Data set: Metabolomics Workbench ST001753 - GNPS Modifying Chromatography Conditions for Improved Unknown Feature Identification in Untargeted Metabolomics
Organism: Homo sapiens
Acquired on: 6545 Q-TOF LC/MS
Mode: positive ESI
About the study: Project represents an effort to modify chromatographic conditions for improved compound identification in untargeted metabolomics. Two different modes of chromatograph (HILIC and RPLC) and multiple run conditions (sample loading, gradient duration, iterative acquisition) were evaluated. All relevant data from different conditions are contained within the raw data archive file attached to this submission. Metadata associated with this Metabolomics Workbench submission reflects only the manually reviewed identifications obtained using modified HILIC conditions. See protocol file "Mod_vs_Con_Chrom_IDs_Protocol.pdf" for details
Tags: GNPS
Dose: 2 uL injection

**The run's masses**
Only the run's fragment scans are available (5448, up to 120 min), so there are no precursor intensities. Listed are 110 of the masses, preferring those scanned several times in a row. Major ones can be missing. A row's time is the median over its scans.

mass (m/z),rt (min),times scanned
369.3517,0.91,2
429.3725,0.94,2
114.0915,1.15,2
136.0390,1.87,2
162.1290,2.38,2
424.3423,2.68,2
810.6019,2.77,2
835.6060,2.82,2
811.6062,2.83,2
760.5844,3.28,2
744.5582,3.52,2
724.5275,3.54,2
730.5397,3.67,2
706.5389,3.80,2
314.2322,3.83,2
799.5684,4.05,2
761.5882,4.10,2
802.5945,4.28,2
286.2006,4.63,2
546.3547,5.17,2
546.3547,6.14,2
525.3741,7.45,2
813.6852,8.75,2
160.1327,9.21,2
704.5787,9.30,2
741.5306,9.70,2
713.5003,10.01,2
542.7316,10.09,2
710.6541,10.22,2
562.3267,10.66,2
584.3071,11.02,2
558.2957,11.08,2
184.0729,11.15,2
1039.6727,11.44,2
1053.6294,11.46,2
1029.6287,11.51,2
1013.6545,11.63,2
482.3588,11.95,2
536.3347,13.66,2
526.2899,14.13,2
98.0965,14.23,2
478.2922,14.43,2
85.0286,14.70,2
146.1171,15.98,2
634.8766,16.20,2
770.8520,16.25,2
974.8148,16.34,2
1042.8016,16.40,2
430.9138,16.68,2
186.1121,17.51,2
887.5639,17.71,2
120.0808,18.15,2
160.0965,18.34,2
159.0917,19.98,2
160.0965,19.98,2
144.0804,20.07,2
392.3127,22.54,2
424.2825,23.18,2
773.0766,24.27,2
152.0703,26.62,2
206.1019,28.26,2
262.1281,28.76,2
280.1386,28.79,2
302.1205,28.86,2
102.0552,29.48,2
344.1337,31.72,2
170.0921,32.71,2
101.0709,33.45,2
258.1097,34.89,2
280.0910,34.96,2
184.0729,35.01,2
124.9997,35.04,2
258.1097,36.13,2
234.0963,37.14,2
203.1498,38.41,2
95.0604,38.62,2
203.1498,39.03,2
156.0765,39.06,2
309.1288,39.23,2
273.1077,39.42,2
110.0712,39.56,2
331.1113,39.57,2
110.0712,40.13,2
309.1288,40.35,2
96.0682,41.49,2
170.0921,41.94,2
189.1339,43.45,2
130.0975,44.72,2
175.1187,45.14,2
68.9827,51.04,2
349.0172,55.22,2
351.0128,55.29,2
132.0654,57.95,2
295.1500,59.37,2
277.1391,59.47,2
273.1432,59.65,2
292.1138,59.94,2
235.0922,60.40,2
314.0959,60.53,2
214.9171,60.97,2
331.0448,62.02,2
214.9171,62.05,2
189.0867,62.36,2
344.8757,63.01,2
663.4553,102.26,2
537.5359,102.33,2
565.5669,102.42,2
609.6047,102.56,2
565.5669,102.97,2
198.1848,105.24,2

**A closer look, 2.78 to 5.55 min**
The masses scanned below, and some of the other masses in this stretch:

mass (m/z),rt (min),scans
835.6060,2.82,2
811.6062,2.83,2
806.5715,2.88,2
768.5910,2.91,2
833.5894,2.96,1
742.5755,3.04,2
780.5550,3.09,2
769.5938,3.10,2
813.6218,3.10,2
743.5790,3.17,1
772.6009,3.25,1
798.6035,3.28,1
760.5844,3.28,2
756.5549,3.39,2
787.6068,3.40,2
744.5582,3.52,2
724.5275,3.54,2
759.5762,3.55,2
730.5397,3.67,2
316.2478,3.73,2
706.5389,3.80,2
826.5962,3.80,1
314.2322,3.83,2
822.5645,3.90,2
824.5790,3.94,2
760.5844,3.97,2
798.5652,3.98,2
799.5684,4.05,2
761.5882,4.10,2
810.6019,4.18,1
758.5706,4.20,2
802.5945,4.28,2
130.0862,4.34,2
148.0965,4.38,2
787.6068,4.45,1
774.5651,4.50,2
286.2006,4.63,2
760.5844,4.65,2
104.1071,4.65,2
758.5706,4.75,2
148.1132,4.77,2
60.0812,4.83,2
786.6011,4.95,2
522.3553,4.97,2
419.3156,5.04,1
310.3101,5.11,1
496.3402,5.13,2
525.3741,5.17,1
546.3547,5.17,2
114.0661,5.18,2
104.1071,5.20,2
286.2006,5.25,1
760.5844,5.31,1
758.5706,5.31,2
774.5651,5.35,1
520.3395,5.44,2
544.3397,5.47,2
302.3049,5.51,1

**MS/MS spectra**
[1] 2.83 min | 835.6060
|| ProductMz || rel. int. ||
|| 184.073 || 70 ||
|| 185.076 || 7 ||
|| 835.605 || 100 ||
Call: Probably PC 40:6, C48H84NO8P, as [M+H]+. The selected precursor is its M+1 isotope peak.

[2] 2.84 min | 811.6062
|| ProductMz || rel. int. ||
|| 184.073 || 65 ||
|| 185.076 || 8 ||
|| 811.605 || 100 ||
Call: Lipid PC 38:4 (C46H84NO8P, [M+H]+); chains and positions are not fixed. The selected precursor is its M+1 isotope peak.

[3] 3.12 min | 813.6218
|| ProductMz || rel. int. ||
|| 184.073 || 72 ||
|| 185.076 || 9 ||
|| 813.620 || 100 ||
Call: Lipid PC 38:3 (C46H86NO8P, [M+H]+); chains and positions are not fixed. The selected precursor is its M+1 isotope peak.

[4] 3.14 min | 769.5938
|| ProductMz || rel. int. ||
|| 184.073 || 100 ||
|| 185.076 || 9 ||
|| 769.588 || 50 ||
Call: Probably PC O-36:4, C44H82NO7P, as [M+H]+. The selected precursor is its M+1 isotope peak.

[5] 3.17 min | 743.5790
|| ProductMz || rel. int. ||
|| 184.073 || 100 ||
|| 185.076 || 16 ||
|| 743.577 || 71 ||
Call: Probably PC O-34:3, C42H80NO7P, as [M+H]+. The selected precursor is its M+1 isotope peak.

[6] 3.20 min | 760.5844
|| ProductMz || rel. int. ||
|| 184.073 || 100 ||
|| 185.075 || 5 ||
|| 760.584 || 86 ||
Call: Probably PC 34:1, C42H82NO8P, as [M+H]+.
Fragment ions:
760.584 C42H83NO8P+ (precursor)
184.073 C5H15NO4P+

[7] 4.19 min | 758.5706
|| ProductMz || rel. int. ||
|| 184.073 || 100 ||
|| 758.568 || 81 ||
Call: Probably PC 34:2, C42H80NO8P, as [M+H]+.
Fragment ions:
758.568 C42H81NO8P+ (precursor)
184.073 C5H15NO4P+

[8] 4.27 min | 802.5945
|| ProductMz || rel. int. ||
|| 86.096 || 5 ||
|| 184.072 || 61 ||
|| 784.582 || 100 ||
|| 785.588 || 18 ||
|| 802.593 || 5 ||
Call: Ion C44H85NO9P+, likely [M+H]+ of C44H84NO9P; structure open. Class: Glycerophospholipids.
Fragment ions:
802.593 C44H85NO9P+ (precursor)
784.582 C44H83NO8P+ (H2O lost)
184.072 C5H15NO4P+
86.096 C5H12N+

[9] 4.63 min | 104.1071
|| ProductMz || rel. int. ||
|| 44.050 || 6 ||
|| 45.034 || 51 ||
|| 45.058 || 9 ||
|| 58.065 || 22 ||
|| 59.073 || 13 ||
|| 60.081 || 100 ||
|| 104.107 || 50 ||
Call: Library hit: Choline; C5H14NO; [M]+; C[N+](C)(C)CCO. Isomers are not excluded.
Fragment ions:
104.107 C5H14NO+ (precursor)
60.081 C3H10N+ protonated trimethylamine
58.065 C3H8N+ dimethyliminium
45.034 C2H5O+ (C3H9N lost)
44.050 C2H6N+ (C3H8O lost)

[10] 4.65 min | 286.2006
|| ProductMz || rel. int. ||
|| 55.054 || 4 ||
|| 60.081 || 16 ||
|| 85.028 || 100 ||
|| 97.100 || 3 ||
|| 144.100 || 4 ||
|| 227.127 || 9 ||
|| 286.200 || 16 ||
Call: The ion is C15H28NO4+. Class: Fatty Acyls.
Fragment ions:
286.200 C15H28NO4+ (precursor)
227.127 C12H19O4+ (C3H9N lost)
85.028 C4H5O2+
60.081 C3H10N+
55.054 C4H7+

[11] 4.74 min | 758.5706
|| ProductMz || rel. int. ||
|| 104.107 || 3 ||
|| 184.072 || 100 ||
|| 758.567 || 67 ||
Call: Fragments are those of a phosphatidylcholine. Mass fits PC 34:2, C42H80NO8P, as [M+H]+. Only the total of carbons and double bonds is known.
Fragment ions:
758.567 C42H81NO8P+ (precursor)
184.072 C5H15NO4P+

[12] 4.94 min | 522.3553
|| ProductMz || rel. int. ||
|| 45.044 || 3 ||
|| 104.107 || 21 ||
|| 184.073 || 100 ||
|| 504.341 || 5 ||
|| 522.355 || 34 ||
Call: [M+H]+ of LPC 18:1, C26H52NO7P (rule-based lipid annotation). Double-bond position and branching are not determined.
Fragment ions:
522.355 C26H53NO7P+ (precursor)
504.341 C26H51NO6P+ (H2O lost)
184.073 C5H15NO4P+
104.107 C5H14NO+

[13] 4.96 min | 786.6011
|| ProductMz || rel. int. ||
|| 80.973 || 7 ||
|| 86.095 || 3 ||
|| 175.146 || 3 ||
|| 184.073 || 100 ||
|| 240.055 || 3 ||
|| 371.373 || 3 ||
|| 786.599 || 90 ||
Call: [M+H]+ of PC 36:2, C44H84NO8P (rule-based lipid annotation). Only the total of carbons and double bonds is known.
Fragment ions:
786.599 C44H85NO8P+ (precursor)
184.073 C5H15NO4P+
80.973 H2O3P+

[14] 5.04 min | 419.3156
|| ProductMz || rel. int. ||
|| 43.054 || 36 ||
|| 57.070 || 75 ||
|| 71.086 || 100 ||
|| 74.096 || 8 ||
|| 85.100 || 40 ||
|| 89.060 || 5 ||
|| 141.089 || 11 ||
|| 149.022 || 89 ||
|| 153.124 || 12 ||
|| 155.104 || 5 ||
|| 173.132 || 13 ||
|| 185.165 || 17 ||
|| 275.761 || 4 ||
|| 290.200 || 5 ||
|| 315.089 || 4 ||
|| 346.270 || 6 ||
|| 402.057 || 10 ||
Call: Ion formula probably C26H43O4+. This spectrum alone may not be enough to confirm it.
Fragment ions:
173.132 C13H17+
85.100 C6H13+
71.086 C5H11+
57.070 C4H9+
43.054 C3H7+

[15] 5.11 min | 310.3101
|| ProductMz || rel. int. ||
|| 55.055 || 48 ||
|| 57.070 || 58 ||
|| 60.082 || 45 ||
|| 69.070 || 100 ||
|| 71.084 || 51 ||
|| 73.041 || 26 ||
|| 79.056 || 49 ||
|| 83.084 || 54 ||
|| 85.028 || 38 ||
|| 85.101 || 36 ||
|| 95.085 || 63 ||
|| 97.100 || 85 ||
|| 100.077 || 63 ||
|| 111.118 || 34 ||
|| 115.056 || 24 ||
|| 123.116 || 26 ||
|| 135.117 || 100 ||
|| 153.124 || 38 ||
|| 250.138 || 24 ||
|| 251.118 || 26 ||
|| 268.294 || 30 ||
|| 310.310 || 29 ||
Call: The ion is C20H40NO+.
Fragment ions:
310.310 C20H40NO+ (precursor)
135.117 C10H15+
123.116 C9H15+ (C11H25NO lost)
111.118 C8H15+ (C12H25NO lost)
97.100 C7H13+
95.085 C7H11+
85.101 C6H13+
69.070 C5H9+
57.070 C4H9+
55.055 C4H7+

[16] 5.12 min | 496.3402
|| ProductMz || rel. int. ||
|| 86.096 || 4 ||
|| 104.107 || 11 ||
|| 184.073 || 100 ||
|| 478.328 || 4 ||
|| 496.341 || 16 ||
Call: Fragments are those of a lysophosphatidylcholine. Mass fits LPC 16:0, C24H50NO7P, as [M+H]+. Branching and the place of the chain on the backbone are not determined.
Fragment ions:
496.341 C24H51NO7P+ (precursor)
478.328 C24H49NO6P+ (H2O lost)
184.073 C5H15NO4P+
104.107 C5H14NO+
86.096 C5H12N+

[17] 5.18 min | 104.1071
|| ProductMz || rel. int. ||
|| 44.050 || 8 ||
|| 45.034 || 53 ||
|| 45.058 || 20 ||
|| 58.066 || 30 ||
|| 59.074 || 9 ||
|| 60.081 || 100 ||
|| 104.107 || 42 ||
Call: Putatively Choline (C5H14NO, [M]+): C[N+](C)(C)CCO.
Fragment ions:
104.107 C5H14NO+ (precursor)
60.081 C3H10N+ protonated trimethylamine
58.066 C3H8N+ dimethyliminium
45.034 C2H5O+ (C3H9N lost)
44.050 C2H6N+ (C3H8O lost)

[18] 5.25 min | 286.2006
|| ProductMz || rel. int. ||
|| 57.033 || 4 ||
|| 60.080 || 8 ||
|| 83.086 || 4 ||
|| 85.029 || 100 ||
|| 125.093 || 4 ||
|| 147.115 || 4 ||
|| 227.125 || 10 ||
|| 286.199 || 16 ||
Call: CAR 8:1, C15H27NO4, [M+H]+; acylcarnitine by its class-specific fragments. Double-bond position and branching are not determined.
Fragment ions:
286.199 C15H28NO4+ (precursor)
85.029 C4H5O2+
83.086 C6H11+
60.080 C3H10N+
57.033 C3H5O+

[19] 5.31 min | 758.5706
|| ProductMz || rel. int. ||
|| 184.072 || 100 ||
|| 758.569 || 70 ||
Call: Lipid: PC 34:2 (C42H80NO8P, [M+H]+).
Fragment ions:
758.569 C42H81NO8P+ (precursor)
184.072 C5H15NO4P+

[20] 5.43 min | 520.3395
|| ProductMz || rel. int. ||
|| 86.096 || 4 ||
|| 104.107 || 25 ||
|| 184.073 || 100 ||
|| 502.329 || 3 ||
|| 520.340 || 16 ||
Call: Fragments are those of a lysophosphatidylcholine. Mass fits LPC 18:2, C26H50NO7P, as [M+H]+.
Fragment ions:
520.340 C26H51NO7P+ (precursor)
184.073 C5H15NO4P+
104.107 C5H14NO+
86.096 C5H12N+

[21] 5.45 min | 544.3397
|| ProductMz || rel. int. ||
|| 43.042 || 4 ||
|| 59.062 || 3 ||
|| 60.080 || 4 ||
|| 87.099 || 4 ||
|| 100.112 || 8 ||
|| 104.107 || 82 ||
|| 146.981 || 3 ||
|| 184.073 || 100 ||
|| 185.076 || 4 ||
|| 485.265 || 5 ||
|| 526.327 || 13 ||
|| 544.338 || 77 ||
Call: Lipid LPC 20:4 (C28H50NO7P, [M+H]+); chains and positions are not fixed.
Fragment ions:
544.338 C28H51NO7P+ (precursor)
526.327 C28H49NO6P+ (H2O lost)
485.265 C25H42O7P+ (C3H9N lost)
184.073 C5H15NO4P+
104.107 C5H14NO+
100.112 C6H14N+
60.080 C3H10N+

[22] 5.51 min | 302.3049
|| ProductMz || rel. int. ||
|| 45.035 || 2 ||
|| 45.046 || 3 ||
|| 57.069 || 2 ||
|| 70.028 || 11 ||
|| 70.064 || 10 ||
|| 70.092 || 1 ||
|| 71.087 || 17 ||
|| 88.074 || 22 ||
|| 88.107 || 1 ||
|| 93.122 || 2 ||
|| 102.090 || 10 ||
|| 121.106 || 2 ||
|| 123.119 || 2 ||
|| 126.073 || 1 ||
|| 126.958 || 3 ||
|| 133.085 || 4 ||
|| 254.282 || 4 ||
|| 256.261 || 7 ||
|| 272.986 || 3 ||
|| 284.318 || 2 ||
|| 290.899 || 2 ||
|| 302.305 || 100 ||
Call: The ion is C18H40NO2+.

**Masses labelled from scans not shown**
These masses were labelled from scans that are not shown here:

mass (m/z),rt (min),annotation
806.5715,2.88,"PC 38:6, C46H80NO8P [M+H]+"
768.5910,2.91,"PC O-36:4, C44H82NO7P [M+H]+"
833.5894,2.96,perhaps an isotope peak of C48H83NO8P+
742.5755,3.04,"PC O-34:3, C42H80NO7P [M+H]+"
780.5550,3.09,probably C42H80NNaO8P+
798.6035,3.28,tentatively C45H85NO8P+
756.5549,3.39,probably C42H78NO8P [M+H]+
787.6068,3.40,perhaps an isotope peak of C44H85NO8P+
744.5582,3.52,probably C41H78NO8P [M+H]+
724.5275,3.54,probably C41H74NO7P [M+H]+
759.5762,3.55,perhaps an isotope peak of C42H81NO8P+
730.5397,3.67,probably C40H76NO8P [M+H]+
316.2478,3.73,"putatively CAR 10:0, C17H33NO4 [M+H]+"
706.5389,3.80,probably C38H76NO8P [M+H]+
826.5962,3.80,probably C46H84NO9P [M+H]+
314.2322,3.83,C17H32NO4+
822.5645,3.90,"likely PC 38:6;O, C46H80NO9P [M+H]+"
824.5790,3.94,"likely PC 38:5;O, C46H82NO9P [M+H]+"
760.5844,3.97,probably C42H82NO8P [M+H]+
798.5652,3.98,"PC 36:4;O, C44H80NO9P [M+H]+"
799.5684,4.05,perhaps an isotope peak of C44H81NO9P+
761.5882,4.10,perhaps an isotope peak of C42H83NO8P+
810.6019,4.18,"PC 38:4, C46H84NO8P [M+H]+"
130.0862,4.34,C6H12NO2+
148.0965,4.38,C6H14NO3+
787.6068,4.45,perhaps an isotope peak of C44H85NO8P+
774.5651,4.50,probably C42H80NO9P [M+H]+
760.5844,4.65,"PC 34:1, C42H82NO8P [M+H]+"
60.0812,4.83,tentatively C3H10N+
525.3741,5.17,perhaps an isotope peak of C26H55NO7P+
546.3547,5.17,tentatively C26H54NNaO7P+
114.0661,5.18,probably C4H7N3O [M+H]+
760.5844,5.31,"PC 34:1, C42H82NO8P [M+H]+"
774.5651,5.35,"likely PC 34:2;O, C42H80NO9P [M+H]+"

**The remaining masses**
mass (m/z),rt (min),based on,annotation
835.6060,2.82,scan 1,perhaps an isotope peak of C48H85NO8P+
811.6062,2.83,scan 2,perhaps an isotope peak of C46H85NO8P+
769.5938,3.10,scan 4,perhaps an isotope peak of C44H83NO7P+
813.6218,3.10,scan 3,perhaps an isotope peak of C46H87NO8P+
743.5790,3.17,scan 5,perhaps an isotope peak of C42H81NO7P+
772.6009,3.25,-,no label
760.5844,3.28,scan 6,"likely PC 34:1, C42H82NO8P [M+H]+"
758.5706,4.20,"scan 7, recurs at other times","likely PC 34:2, C42H80NO8P [M+H]+ (perhaps background, or a peak's tail)"
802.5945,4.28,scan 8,probably C44H84NO9P [M+H]+
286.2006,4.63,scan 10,C15H28NO4+
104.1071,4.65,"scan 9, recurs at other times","putatively Choline, C5H14NO [M]+ (perhaps background, or a peak's tail)"
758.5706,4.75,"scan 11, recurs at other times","PC 34:2, C42H80NO8P [M+H]+ (perhaps background, or a peak's tail)"
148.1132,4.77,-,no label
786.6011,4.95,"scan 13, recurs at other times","PC 36:2, C44H84NO8P [M+H]+ (perhaps background, or a peak's tail)"
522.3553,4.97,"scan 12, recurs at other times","LPC 18:1, C26H52NO7P [M+H]+ (perhaps background, or a peak's tail)"
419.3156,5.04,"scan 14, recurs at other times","tentatively C26H43O4+ (perhaps background, or a peak's tail)"
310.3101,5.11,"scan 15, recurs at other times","C20H40NO+ (perhaps background, or a peak's tail)"
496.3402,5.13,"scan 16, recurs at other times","LPC 16:0, C24H50NO7P [M+H]+ (perhaps background, or a peak's tail)"
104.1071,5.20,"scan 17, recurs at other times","putatively Choline, C5H14NO [M]+ (perhaps background, or a peak's tail)"
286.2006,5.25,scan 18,"CAR 8:1, C15H27NO4 [M+H]+"
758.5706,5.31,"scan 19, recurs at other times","PC 34:2, C42H80NO8P [M+H]+ (perhaps background, or a peak's tail)"
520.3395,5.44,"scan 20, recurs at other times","LPC 18:2, C26H50NO7P [M+H]+ (perhaps background, or a peak's tail)"
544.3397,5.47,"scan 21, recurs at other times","LPC 20:4, C28H50NO7P [M+H]+ (perhaps background, or a peak's tail)"
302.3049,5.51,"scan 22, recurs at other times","probably C18H40NO2+ (perhaps background, or a peak's tail)"